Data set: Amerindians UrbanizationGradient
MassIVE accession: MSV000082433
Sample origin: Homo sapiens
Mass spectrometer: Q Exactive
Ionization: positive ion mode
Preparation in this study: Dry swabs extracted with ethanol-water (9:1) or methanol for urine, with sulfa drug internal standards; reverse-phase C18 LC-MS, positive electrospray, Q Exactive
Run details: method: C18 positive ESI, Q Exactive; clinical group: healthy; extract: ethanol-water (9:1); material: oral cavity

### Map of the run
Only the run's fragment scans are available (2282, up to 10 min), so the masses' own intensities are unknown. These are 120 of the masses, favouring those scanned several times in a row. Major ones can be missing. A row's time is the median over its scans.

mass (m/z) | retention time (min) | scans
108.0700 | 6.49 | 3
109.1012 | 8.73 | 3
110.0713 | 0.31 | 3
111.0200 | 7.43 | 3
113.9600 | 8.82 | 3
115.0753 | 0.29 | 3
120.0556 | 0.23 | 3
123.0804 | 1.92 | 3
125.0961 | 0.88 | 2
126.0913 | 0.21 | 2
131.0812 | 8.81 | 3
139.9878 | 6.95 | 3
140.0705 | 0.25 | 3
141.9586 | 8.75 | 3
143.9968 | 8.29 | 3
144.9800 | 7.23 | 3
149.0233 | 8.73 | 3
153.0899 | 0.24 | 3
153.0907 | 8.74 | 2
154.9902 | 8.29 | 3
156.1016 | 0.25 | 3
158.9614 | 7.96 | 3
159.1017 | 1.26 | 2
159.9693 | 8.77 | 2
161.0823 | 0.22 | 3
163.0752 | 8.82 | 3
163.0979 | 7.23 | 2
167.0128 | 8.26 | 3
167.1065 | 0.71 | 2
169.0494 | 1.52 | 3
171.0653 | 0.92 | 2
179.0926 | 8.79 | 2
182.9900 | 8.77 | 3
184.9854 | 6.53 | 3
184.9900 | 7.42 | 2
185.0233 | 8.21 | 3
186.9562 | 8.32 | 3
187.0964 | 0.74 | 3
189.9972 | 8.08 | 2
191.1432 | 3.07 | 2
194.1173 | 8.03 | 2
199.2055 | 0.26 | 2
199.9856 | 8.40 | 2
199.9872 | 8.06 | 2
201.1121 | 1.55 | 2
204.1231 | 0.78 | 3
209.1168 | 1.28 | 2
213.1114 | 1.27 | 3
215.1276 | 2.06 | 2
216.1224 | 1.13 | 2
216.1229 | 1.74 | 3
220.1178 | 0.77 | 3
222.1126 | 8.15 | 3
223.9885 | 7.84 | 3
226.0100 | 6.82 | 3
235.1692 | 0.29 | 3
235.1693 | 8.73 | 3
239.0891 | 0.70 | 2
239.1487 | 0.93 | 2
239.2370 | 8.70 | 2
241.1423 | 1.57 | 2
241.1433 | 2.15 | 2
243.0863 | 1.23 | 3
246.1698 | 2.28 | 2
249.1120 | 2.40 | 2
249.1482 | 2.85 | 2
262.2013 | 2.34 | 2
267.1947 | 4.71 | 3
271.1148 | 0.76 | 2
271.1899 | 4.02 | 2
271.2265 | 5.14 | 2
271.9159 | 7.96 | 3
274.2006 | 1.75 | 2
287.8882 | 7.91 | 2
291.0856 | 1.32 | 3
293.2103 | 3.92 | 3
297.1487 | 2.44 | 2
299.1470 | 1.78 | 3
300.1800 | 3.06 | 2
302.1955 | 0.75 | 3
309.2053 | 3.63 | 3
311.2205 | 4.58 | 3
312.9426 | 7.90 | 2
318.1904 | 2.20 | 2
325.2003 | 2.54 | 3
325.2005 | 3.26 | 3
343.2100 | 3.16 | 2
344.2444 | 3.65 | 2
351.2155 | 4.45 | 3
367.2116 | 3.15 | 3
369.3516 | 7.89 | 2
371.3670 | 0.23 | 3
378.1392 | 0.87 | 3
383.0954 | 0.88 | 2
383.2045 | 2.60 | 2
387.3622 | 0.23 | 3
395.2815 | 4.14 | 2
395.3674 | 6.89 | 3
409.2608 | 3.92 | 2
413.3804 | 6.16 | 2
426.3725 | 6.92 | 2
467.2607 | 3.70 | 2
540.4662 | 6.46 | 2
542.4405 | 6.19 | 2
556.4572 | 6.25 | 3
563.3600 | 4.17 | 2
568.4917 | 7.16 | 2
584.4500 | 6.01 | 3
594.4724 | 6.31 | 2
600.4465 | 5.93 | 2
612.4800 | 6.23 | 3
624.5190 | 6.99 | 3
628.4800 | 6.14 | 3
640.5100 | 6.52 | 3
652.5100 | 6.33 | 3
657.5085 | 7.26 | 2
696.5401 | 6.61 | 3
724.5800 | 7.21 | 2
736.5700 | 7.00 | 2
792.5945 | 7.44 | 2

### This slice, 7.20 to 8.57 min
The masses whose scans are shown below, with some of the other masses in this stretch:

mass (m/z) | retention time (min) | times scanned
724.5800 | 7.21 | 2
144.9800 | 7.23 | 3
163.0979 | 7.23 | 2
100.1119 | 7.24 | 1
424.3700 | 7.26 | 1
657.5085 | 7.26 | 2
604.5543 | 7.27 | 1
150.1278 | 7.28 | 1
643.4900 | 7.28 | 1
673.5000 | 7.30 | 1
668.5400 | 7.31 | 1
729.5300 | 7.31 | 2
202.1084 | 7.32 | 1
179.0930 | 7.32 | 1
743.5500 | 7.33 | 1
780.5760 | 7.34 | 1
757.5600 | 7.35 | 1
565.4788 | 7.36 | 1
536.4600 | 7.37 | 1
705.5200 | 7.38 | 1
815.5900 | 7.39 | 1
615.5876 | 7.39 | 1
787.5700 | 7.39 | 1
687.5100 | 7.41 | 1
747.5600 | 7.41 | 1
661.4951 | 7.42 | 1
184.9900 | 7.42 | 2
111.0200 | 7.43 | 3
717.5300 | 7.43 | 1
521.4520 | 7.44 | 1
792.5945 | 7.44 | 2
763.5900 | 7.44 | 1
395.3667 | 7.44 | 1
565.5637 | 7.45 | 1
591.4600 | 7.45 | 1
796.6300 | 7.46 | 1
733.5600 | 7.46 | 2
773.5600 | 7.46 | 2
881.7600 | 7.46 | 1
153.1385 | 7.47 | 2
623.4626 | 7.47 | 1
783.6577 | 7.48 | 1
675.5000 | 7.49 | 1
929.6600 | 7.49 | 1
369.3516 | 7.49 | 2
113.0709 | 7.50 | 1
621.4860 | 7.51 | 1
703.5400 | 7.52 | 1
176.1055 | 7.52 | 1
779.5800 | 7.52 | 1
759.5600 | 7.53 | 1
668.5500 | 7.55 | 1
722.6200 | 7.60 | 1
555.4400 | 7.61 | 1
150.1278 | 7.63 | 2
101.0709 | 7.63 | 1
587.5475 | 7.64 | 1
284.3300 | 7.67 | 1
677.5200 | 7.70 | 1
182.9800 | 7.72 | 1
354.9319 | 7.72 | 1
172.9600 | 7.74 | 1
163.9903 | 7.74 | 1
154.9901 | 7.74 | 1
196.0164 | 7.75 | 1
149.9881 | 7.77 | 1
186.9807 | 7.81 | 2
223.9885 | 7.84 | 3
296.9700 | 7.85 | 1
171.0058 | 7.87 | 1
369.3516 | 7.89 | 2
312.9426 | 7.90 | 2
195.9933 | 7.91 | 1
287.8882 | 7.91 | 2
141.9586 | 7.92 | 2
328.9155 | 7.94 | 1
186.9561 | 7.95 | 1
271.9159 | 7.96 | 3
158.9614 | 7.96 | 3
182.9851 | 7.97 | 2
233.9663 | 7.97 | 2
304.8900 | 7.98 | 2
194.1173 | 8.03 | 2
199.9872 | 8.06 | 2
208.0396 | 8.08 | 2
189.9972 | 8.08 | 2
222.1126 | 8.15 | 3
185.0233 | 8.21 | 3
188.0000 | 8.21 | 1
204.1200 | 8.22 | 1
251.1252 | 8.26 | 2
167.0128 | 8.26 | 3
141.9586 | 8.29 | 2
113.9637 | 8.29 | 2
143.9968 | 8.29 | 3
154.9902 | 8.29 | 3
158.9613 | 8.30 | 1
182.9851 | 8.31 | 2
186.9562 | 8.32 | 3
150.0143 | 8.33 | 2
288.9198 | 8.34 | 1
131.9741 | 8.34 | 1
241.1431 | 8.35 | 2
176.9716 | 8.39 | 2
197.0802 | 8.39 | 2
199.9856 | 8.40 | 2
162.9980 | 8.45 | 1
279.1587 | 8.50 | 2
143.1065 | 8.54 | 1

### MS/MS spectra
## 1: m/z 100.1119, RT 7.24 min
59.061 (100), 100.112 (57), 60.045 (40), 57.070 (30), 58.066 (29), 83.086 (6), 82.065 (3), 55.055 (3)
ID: C6H14N+; most likely C6H13N as [M+H]+. No structure assigned. Much of the strong signal is not assigned to this ion.

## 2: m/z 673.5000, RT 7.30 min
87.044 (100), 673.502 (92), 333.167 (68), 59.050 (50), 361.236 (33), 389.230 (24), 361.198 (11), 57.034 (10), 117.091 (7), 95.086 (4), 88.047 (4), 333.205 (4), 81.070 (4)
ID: Small ions: 87.044 C4H7O2+, 59.050 C3H7O+, 57.034 C3H5O+. Ranked ion formulas (unconfirmed): C36H69N2O9+, score 0.10. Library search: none.

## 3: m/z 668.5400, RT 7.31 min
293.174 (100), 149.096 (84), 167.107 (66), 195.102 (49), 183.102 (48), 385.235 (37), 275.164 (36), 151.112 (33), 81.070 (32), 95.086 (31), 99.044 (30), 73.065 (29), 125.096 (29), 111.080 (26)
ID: Small ions: 95.086 C7H11+, 81.070 C6H9+, 73.065 C4H9O+. No confident formula. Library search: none.

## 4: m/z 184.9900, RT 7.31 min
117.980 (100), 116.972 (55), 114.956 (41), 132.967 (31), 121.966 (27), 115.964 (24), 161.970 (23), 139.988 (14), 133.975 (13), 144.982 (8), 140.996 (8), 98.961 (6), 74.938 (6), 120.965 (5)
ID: Likely inorganic or metal-containing ion.

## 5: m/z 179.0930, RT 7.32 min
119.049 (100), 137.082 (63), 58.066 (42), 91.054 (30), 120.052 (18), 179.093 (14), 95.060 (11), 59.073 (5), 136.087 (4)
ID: Ion formula C8H11N4O+; adduct and structure open.
Peak assignments:
58.066: C3H8N+
95.060: C5H7N2+ (loss of C3H4N2O)
136.087: C7H10N3+ (loss of HNCO)
137.082: C6H9N4+ (loss of C2H2O)
179.093: precursor

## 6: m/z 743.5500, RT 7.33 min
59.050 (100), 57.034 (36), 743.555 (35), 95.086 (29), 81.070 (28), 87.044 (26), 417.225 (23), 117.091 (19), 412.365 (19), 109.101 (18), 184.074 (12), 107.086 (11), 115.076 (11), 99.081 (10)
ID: Small ions: 115.076 C6H11O2+, 109.101 C8H13+, 107.086 C8H11+, 99.081 C6H11O+, 95.086 C7H11+, 87.044 C4H7O2+, 81.070 C6H9+, 59.050 C3H7O+, 57.034 C3H5O+. No confident formula. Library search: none.

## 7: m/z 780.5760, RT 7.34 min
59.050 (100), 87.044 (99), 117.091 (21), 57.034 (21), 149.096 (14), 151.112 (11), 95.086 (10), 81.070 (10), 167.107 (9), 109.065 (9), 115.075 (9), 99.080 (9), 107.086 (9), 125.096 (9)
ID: Small ions: 151.112 C10H15O+, 117.091 C6H13O2+, 109.065 C7H9O+, 107.086 C8H11+, 95.086 C7H11+, 87.044 C4H7O2+, 81.070 C6H9+, 59.050 C3H7O+, 57.034 C3H5O+. No confident formula. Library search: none.

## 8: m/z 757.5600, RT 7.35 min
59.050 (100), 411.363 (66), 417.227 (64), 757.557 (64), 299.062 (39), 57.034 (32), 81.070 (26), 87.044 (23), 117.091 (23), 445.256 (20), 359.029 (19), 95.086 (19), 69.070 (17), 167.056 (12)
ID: Tentative composition C46H77O8+.
Peak assignments:
57.034: C3H5O+
59.050: C3H7O+
69.070: C5H9+
81.070: C6H9+
87.044: C4H7O2+
95.086: C7H11+
117.091: C6H13O2+
167.056: C5H11O6+
411.363: C29H47O+
417.227: C24H33O6+
757.557: precursor

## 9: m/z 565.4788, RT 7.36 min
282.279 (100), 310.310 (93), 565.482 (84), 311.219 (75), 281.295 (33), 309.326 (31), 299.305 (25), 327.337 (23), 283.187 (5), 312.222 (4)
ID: Ranked ion formulas (unconfirmed): C30H65N2O7+, score 0.25. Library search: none.

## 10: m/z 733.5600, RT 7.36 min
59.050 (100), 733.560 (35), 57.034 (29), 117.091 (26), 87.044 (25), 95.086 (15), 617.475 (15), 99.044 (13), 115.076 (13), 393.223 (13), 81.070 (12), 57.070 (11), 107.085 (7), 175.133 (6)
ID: Tentative composition C42H78NaO8+. Another ion of the same compound would help confirm this.
Peak assignments:
57.034: C3H5O+
57.070: C4H9+
59.050: C3H7O+
81.070: C6H9+
87.044: C4H7O2+
95.086: C7H11+
99.044: C5H7O2+
107.085: C8H11+
115.076: C6H11O2+
117.091: C6H13O2+
175.133: C9H19O3+
617.475: C36H66NaO6+
733.560: precursor

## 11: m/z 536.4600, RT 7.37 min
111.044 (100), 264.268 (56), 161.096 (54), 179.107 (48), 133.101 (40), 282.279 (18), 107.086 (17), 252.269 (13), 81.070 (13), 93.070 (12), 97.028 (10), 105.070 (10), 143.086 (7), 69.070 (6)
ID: Small ions: 143.086 C11H11+, 107.086 C8H11+, 105.070 C8H9+, 93.070 C7H9+, 81.070 C6H9+, 69.070 C5H9+. No confident formula. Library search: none.

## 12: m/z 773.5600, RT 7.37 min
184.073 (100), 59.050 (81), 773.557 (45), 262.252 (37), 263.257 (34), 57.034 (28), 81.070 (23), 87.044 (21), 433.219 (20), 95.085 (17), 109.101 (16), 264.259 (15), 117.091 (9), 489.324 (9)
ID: Small ions: 109.101 C8H13+, 95.085 C7H11+, 87.044 C4H7O2+, 81.070 C6H9+, 59.050 C3H7O+, 57.034 C3H5O+. No confident formula. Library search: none.

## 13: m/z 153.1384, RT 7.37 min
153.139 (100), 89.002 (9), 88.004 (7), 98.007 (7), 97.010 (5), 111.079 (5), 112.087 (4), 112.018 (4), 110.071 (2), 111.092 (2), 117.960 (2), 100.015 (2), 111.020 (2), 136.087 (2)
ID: Ion formula C9H17N2+; adduct and structure open. A better scan would help confirm this.

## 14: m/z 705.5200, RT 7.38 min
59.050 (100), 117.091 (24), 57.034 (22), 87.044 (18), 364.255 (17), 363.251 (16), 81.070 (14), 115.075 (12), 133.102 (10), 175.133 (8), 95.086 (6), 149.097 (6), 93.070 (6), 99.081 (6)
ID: Small ions: 117.091 C6H13O2+, 99.081 C6H11O+, 95.086 C7H11+, 93.070 C7H9+, 87.044 C4H7O2+, 81.070 C6H9+, 59.050 C3H7O+, 57.034 C3H5O+. Ranked ion formulas (unconfirmed): C37H74N2O8P+, score 0.10. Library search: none.

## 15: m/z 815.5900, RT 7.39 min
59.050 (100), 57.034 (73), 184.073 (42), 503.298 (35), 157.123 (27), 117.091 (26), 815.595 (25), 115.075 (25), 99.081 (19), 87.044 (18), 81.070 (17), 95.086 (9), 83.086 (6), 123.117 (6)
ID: Small ions: 157.123 C9H17O2+, 123.117 C9H15+, 95.086 C7H11+, 87.044 C4H7O2+, 83.086 C6H11+, 81.070 C6H9+, 59.050 C3H7O+, 57.034 C3H5O+. No confident formula. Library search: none.

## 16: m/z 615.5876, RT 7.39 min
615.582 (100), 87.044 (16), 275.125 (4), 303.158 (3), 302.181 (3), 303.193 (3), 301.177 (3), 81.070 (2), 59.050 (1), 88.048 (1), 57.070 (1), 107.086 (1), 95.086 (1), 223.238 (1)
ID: Small ions: 107.086 C8H11+, 87.044 C4H7O2+, 81.070 C6H9+, 59.050 C3H7O+, 57.070 C4H9+. No confident formula. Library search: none.

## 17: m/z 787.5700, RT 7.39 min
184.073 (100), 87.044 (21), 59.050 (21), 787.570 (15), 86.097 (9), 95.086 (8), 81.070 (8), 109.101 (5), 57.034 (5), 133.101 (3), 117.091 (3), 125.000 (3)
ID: Small ions: 109.101 C8H13+, 95.086 C7H11+, 87.044 C4H7O2+, 86.097 C5H12N+, 81.070 C6H9+, 59.050 C3H7O+, 57.034 C3H5O+. No confident formula. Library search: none.

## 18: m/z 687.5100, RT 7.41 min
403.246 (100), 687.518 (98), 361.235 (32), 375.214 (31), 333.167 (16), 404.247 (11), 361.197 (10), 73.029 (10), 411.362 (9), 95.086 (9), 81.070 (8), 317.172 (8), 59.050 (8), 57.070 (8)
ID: Small ions: 95.086 C7H11+, 81.070 C6H9+, 73.029 C3H5O2+, 59.050 C3H7O+, 57.070 C4H9+. No confident formula. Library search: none.

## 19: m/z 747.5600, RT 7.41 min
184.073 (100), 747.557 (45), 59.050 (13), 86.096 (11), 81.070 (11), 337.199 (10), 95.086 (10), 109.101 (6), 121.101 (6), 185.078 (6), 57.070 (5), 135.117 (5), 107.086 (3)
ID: Small ions: 135.117 C10H15+, 109.101 C8H13+, 95.086 C7H11+, 86.096 C5H12N+, 81.070 C6H9+, 59.050 C3H7O+, 57.070 C4H9+. No confident formula. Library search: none.

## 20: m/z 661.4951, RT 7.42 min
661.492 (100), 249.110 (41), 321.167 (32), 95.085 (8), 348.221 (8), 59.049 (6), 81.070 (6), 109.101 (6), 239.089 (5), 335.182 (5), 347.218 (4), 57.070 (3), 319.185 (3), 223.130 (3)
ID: Small ions: 109.101 C8H13+, 95.085 C7H11+, 81.070 C6H9+, 59.049 C3H7O+, 57.070 C4H9+. No confident formula. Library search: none.

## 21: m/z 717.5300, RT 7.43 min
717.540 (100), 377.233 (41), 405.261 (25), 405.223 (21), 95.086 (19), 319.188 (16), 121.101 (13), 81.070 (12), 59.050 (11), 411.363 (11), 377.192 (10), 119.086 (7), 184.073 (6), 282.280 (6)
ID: Tentative composition C41H74NaO8+.
Peak assignments:
59.050: C3H7O+
81.070: C6H9+
95.086: C7H11+
119.086: C9H11+
319.188: C17H28NaO4+
377.233: C22H33O5+
405.223: C21H34NaO6+
411.363: C29H47O+

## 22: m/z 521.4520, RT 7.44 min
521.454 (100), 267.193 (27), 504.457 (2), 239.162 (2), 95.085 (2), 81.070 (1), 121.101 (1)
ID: Small ions: 95.085 C7H11+. Ranked ion formulas (unconfirmed): C28H61N2O6+, score 0.12. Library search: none.

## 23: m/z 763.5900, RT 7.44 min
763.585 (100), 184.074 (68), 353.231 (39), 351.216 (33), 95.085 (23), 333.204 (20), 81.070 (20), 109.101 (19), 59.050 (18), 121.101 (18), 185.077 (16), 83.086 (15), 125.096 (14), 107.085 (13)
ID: Small ions: 109.101 C8H13+, 107.085 C8H11+, 95.085 C7H11+, 83.086 C6H11+, 81.070 C6H9+, 59.050 C3H7O+. No confident formula. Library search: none.

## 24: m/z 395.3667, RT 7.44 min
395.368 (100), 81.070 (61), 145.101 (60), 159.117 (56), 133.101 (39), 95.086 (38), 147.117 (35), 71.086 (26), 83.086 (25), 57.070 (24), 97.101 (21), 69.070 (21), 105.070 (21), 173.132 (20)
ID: C29H47+; most likely C29H50O2 as [M+H-2H2O]+. No structure assigned. Likely class: Steroids and steroid derivatives.
Peak assignments:
57.070: C4H9+
69.070: C5H9+
71.086: C5H11+
81.070: C6H9+
83.086: C6H11+
95.086: C7H11+
97.101: C7H13+
105.070: C8H9+
145.101: C11H13+
147.117: C11H15+
159.117: C12H15+
173.132: C13H17+
395.368: precursor

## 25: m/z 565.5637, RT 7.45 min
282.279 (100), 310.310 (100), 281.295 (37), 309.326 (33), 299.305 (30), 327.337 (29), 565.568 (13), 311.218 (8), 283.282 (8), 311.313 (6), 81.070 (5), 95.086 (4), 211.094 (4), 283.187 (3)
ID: [M+H]+ of C36H72N2O2; probably N-[2-(hexadecanoylamino)ethyl]octadecanamide, CCCCCCCCCCCCCCCCCC(=O)NCCNC(=O)CCCCCCCCCCCCCCC or a near isomer. Likely class: Fatty Acyls.
Peak assignments:
81.070: C6H9+
95.086: C7H11+
281.295: C18H37N2+
282.279: C18H36NO+
299.305: C18H39N2O+
309.326: C20H41N2+
310.310: C20H40NO+
327.337: C20H43N2O+
565.568: precursor

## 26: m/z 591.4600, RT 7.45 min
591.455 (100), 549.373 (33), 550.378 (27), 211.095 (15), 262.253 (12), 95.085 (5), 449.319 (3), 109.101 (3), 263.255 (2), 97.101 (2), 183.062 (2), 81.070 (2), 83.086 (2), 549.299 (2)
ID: Small ions: 109.101 C8H13+, 97.101 C7H13+, 95.085 C7H11+, 83.086 C6H11+, 81.070 C6H9+. No confident formula. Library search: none.

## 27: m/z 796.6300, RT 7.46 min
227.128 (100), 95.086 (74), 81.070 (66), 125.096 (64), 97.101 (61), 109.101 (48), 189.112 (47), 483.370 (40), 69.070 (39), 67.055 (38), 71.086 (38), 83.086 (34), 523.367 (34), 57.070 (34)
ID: Small ions: 109.101 C8H13+, 97.101 C7H13+, 95.086 C7H11+, 83.086 C6H11+, 81.070 C6H9+, 71.086 C5H11+, 69.070 C5H9+, 67.055 C5H7+, 57.070 C4H9+. No confident formula. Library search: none.

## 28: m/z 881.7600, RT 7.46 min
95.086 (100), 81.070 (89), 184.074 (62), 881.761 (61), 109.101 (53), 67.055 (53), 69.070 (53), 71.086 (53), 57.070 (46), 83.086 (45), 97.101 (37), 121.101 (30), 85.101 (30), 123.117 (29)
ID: Small ions: 123.117 C9H15+, 109.101 C8H13+, 97.101 C7H13+, 95.086 C7H11+, 85.101 C6H13+, 83.086 C6H11+, 81.070 C6H9+, 71.086 C5H11+, 69.070 C5H9+, 67.055 C5H7+, 57.070 C4H9+. No confident formula. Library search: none.

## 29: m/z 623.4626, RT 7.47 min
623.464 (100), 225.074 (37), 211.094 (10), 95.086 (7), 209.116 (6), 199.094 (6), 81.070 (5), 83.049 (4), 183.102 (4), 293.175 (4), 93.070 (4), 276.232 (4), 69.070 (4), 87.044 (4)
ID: Tentative composition C38H64NaO5+. Another ion of the same compound would help confirm this.
Peak assignments:
69.070: C5H9+
81.070: C6H9+
83.049: C5H7O+
87.044: C4H7O2+
93.070: C7H9+
95.086: C7H11+
183.102: C10H15O3+
199.094: C8H16NaO4+
209.116: C10H18NaO3+
211.094: C9H16NaO4+
225.074: C9H14NaO5+
293.175: C17H25O4+
623.464: precursor

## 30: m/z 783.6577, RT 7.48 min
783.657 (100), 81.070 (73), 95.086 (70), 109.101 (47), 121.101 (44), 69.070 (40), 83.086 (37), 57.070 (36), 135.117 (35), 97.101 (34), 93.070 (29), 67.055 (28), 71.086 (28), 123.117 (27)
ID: Small ions: 135.117 C10H15+, 123.117 C9H15+, 109.101 C8H13+, 97.101 C7H13+, 95.086 C7H11+, 93.070 C7H9+, 83.086 C6H11+, 81.070 C6H9+, 71.086 C5H11+, 69.070 C5H9+, 67.055 C5H7+, 57.070 C4H9+. No confident formula. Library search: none.

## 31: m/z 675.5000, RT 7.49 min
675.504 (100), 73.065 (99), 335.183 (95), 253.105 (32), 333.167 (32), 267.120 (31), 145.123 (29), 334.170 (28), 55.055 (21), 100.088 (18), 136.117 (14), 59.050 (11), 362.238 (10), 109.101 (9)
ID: Small ions: 145.123 C8H17O2+, 109.101 C8H13+, 73.065 C4H9O+, 59.050 C3H7O+, 55.055 C4H7+. No confident formula. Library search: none.

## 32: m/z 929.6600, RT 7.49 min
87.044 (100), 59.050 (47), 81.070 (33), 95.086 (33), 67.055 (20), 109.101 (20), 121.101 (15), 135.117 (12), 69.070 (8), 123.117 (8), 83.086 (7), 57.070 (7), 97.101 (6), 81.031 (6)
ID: Small ions: 135.117 C10H15+, 123.117 C9H15+, 109.101 C8H13+, 97.101 C7H13+, 95.086 C7H11+, 87.044 C4H7O2+, 83.086 C6H11+, 81.070 C6H9+, 69.070 C5H9+, 67.055 C5H7+, 59.050 C3H7O+, 57.070 C4H9+. No confident formula. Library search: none.

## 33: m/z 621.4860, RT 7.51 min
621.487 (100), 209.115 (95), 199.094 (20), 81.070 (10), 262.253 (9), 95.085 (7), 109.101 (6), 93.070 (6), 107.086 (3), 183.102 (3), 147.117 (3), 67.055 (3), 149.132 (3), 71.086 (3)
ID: Small ions: 109.101 C8H13+, 95.085 C7H11+, 93.070 C7H9+, 81.070 C6H9+. No confident formula. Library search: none.

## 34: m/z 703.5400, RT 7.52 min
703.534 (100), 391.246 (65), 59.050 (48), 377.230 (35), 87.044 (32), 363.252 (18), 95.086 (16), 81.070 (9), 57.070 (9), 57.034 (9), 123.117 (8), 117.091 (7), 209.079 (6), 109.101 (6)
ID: Small ions: 123.117 C9H15+, 109.101 C8H13+, 95.086 C7H11+, 87.044 C4H7O2+, 81.070 C6H9+, 59.050 C3H7O+, 57.070 C4H9+, 57.034 C3H5O+. Ranked ion formulas (unconfirmed): C38H76N2O7P+, score 0.13. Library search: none.

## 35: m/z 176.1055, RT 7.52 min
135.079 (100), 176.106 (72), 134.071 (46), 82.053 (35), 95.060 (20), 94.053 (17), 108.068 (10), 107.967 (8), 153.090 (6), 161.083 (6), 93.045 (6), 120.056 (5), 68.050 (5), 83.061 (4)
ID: Small ions: 120.056 C6H6N3+, 68.050 C4H6N+. No confident formula. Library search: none.

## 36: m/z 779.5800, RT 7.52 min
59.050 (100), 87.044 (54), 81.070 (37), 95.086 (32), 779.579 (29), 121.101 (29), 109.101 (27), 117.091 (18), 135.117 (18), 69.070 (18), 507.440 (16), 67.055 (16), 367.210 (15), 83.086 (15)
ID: Small ions: 135.117 C10H15+, 109.101 C8H13+, 95.086 C7H11+, 87.044 C4H7O2+, 83.086 C6H11+, 81.070 C6H9+, 69.070 C5H9+, 67.055 C5H7+, 59.050 C3H7O+. No confident formula. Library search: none.

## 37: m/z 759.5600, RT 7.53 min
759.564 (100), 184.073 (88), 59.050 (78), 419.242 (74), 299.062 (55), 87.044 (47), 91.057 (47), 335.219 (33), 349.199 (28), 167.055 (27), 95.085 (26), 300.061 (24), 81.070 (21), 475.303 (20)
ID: Small ions: 95.085 C7H11+, 87.044 C4H7O2+, 81.070 C6H9+, 59.050 C3H7O+. No confident formula. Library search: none.

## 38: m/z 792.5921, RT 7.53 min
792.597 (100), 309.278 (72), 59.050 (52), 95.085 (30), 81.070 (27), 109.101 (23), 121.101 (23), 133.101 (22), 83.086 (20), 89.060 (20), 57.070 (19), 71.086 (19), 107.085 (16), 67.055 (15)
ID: Small ions: 109.101 C8H13+, 107.085 C8H11+, 95.085 C7H11+, 89.060 C4H9O2+, 83.086 C6H11+, 81.070 C6H9+, 71.086 C5H11+, 67.055 C5H7+, 59.050 C3H7O+, 57.070 C4H9+. Often a marker: 89.060 (polyethylene glycol unit); isomers are possible. No confident formula. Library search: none.

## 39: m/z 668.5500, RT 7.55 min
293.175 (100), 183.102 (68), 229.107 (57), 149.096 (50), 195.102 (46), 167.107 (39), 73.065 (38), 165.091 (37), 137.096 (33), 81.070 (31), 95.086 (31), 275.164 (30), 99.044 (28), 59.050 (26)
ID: Small ions: 95.086 C7H11+, 81.070 C6H9+, 73.065 C4H9O+, 59.050 C3H7O+. No confident formula. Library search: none.

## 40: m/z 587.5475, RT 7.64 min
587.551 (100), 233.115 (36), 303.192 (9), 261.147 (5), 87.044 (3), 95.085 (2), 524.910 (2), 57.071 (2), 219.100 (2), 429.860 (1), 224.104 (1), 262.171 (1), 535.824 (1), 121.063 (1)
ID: Tentative composition C36H72N2NaO2+. Another ion of the same compound would help confirm this.

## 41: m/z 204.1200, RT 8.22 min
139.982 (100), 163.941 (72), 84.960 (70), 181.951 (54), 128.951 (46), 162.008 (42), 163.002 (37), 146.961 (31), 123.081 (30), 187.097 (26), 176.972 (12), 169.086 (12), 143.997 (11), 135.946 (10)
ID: No confident formula. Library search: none.

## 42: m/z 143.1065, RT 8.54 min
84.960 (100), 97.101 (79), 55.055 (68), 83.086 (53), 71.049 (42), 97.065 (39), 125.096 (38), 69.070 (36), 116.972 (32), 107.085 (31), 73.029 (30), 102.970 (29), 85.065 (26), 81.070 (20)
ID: C8H15O2+; most likely C8H14O2 as [M+H]+. No structure assigned.
Peak assignments:
55.055: C4H7+ (loss of C4H8O2)
69.070: C5H9+ (loss of C3H6O2)
71.049: C4H7O+ (loss of C4H8O)
73.029: C3H5O2+ (loss of C5H10)
81.070: C6H9+ (loss of C2H6O2)
83.086: C6H11+ (loss of C2H4O2)
85.065: C5H9O+ (loss of C3H6O)
97.065: C6H9O+ (loss of C2H6O)
97.101: C7H13+ (loss of CH2O2)
107.085: C8H11+ (loss of 2 H2O)

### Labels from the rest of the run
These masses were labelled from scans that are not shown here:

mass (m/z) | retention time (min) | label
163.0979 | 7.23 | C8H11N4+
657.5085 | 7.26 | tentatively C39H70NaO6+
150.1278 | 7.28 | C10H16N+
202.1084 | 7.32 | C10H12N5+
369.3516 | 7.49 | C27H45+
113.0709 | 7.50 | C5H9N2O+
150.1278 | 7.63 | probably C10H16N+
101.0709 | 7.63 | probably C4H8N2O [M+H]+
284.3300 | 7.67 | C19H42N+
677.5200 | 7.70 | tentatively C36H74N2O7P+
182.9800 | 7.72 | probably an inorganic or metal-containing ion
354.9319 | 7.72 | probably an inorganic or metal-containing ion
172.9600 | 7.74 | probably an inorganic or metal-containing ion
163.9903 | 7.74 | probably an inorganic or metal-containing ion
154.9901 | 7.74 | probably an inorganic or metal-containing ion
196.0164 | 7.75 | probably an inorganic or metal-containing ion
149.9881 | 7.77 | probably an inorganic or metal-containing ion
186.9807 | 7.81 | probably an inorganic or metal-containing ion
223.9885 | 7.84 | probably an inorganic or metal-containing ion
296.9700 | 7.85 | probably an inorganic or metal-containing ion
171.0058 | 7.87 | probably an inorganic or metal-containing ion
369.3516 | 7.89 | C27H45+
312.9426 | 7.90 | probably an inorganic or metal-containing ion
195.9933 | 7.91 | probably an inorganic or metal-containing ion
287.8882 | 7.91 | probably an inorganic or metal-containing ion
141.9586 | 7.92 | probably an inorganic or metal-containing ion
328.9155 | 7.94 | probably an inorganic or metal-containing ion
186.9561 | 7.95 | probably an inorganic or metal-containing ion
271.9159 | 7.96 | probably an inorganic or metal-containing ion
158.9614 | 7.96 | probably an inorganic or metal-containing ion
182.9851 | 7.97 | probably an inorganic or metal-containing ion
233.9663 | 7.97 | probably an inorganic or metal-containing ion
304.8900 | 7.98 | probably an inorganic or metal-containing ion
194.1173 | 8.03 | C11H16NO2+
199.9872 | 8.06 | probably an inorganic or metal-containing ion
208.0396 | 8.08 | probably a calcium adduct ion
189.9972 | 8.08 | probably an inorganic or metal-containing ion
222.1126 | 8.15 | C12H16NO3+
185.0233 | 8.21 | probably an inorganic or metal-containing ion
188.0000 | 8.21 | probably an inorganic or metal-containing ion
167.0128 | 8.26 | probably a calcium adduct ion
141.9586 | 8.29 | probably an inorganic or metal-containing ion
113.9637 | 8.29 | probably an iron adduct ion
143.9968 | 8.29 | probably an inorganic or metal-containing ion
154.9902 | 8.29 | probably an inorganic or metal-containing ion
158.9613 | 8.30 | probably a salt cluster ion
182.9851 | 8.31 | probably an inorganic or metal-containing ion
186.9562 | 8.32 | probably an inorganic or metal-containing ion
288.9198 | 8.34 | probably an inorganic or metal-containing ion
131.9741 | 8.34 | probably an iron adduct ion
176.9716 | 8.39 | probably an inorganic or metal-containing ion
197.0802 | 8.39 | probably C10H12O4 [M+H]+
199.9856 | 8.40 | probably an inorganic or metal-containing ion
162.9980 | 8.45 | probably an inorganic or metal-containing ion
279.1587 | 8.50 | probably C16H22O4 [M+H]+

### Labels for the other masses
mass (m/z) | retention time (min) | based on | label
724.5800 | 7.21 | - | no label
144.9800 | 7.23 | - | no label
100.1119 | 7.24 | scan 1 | probably C6H13N [M+H]+ (the spectrum may be mixed)
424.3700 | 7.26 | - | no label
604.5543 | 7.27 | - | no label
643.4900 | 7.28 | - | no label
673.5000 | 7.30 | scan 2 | no label
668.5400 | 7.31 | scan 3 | no label
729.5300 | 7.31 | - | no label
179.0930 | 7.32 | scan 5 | C8H11N4O+
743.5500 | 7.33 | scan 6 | no label
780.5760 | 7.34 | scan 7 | no label
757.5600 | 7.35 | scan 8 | tentatively C46H77O8+
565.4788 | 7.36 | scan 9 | no label
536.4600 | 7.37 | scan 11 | no label
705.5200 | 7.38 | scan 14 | no label
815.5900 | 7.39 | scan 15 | no label
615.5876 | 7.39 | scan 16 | no label
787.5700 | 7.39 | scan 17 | no label
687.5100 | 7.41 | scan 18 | no label
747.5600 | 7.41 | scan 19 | no label
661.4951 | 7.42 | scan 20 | no label
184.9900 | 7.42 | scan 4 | probably an inorganic or metal-containing ion
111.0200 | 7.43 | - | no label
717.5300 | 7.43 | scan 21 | tentatively C41H74NaO8+
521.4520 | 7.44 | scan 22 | no label
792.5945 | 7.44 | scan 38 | no label
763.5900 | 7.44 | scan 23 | no label
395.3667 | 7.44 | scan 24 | probably C29H50O2 [M+H-2H2O]+
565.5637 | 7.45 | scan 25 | likely N-[2-(hexadecanoylamino)ethyl]octadecanamide or an isomer, C36H72N2O2 [M+H]+, usually a lab contaminant
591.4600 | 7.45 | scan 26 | no label
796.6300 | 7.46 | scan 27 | no label
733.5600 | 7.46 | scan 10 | tentatively C42H78NaO8+
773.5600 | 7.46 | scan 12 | no label
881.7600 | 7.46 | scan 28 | no label
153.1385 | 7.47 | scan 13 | probably C9H17N2+
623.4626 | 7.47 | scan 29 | tentatively C38H64NaO5+
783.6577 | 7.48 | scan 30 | no label
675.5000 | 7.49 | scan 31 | no label
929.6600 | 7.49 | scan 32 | no label
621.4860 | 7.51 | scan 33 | no label
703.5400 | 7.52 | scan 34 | no label
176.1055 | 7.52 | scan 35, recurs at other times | no label (perhaps background, or a peak's tail)
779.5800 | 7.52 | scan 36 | no label
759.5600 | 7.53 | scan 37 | no label
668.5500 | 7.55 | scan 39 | no label
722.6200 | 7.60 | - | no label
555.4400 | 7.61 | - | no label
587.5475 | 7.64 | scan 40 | tentatively C36H72N2NaO2+
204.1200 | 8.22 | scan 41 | no label
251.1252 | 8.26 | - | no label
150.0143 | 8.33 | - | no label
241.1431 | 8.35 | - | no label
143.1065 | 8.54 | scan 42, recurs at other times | probably C8H14O2 [M+H]+ (perhaps background, or a peak's tail)